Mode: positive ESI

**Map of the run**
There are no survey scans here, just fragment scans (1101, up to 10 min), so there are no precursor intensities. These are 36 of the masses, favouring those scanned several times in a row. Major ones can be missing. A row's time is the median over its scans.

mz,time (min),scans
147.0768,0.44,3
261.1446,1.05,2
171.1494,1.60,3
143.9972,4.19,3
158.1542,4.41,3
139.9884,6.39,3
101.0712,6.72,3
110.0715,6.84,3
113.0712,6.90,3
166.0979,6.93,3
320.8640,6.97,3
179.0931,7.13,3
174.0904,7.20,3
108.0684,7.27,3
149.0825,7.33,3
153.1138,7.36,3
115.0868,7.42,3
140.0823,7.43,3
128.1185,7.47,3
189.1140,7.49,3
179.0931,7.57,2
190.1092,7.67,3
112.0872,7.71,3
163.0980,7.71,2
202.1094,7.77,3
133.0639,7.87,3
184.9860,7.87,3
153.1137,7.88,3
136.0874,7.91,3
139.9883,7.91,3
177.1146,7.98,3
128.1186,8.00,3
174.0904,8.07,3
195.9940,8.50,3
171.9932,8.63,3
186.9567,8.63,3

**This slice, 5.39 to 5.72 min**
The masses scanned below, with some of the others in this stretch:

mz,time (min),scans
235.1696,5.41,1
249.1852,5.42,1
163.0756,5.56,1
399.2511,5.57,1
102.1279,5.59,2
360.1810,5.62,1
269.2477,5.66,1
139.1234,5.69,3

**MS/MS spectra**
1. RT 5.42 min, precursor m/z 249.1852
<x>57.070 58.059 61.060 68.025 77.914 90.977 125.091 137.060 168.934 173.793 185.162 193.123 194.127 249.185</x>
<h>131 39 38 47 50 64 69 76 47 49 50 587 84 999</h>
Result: [M+H]+ of C16H24O2; best candidate, uncertain: 3',5'-Bis(tert-butyl)-4'-hydroxyacetophenone, CC(=O)c1cc(C(C)(C)C)c(O)c(C(C)(C)C)c1. Confidence 0.65.
Assigned peaks: m/z 57.070 C4H9+; m/z 137.060 C8H9O2+; m/z 193.123 C12H17O2+ loss of C4H8; m/z 249.185 C16H25O2+ precursor
Candidates for C16H24O2 [M+H]+, with the chance of each: 3',5'-Bis(tert-butyl)-4'-hydroxyacetophenone, CC(=O)c1cc(C(C)(C)C)c(O)c(C(C)(C)C)c1: 0.65; 3,5-ditert-butyl-2-methoxybenzaldehyde, COc1c(C=O)cc(C(C)(C)C)cc1C(C)(C)C: 0.04; not listed: 0.31

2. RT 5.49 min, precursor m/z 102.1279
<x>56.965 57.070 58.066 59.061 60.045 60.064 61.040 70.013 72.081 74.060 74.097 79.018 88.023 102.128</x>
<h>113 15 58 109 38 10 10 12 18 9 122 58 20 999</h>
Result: C6H16N+; most likely C6H15N as [M+H]+. No structure assigned.

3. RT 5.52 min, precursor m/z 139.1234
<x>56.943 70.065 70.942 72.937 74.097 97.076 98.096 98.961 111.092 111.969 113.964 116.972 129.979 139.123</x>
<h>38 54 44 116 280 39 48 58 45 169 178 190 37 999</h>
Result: Tentative composition C8H15N2+. The call may need more than this one scan.

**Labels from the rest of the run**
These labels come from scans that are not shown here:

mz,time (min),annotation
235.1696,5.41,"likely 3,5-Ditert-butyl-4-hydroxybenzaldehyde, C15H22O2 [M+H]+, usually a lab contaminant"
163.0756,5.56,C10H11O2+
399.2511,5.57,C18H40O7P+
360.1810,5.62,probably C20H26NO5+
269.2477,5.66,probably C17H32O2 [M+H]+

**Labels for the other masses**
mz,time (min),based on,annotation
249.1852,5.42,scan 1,"tentatively 3',5'-Bis(tert-butyl)-4'-hydroxyacetophenone, C16H24O2 [M+H]+, usually a lab contaminant"
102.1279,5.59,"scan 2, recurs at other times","probably C6H15N [M+H]+ (perhaps background, or a peak's tail)"
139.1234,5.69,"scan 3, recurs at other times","tentatively C8H15N2+ (perhaps background, or a peak's tail)"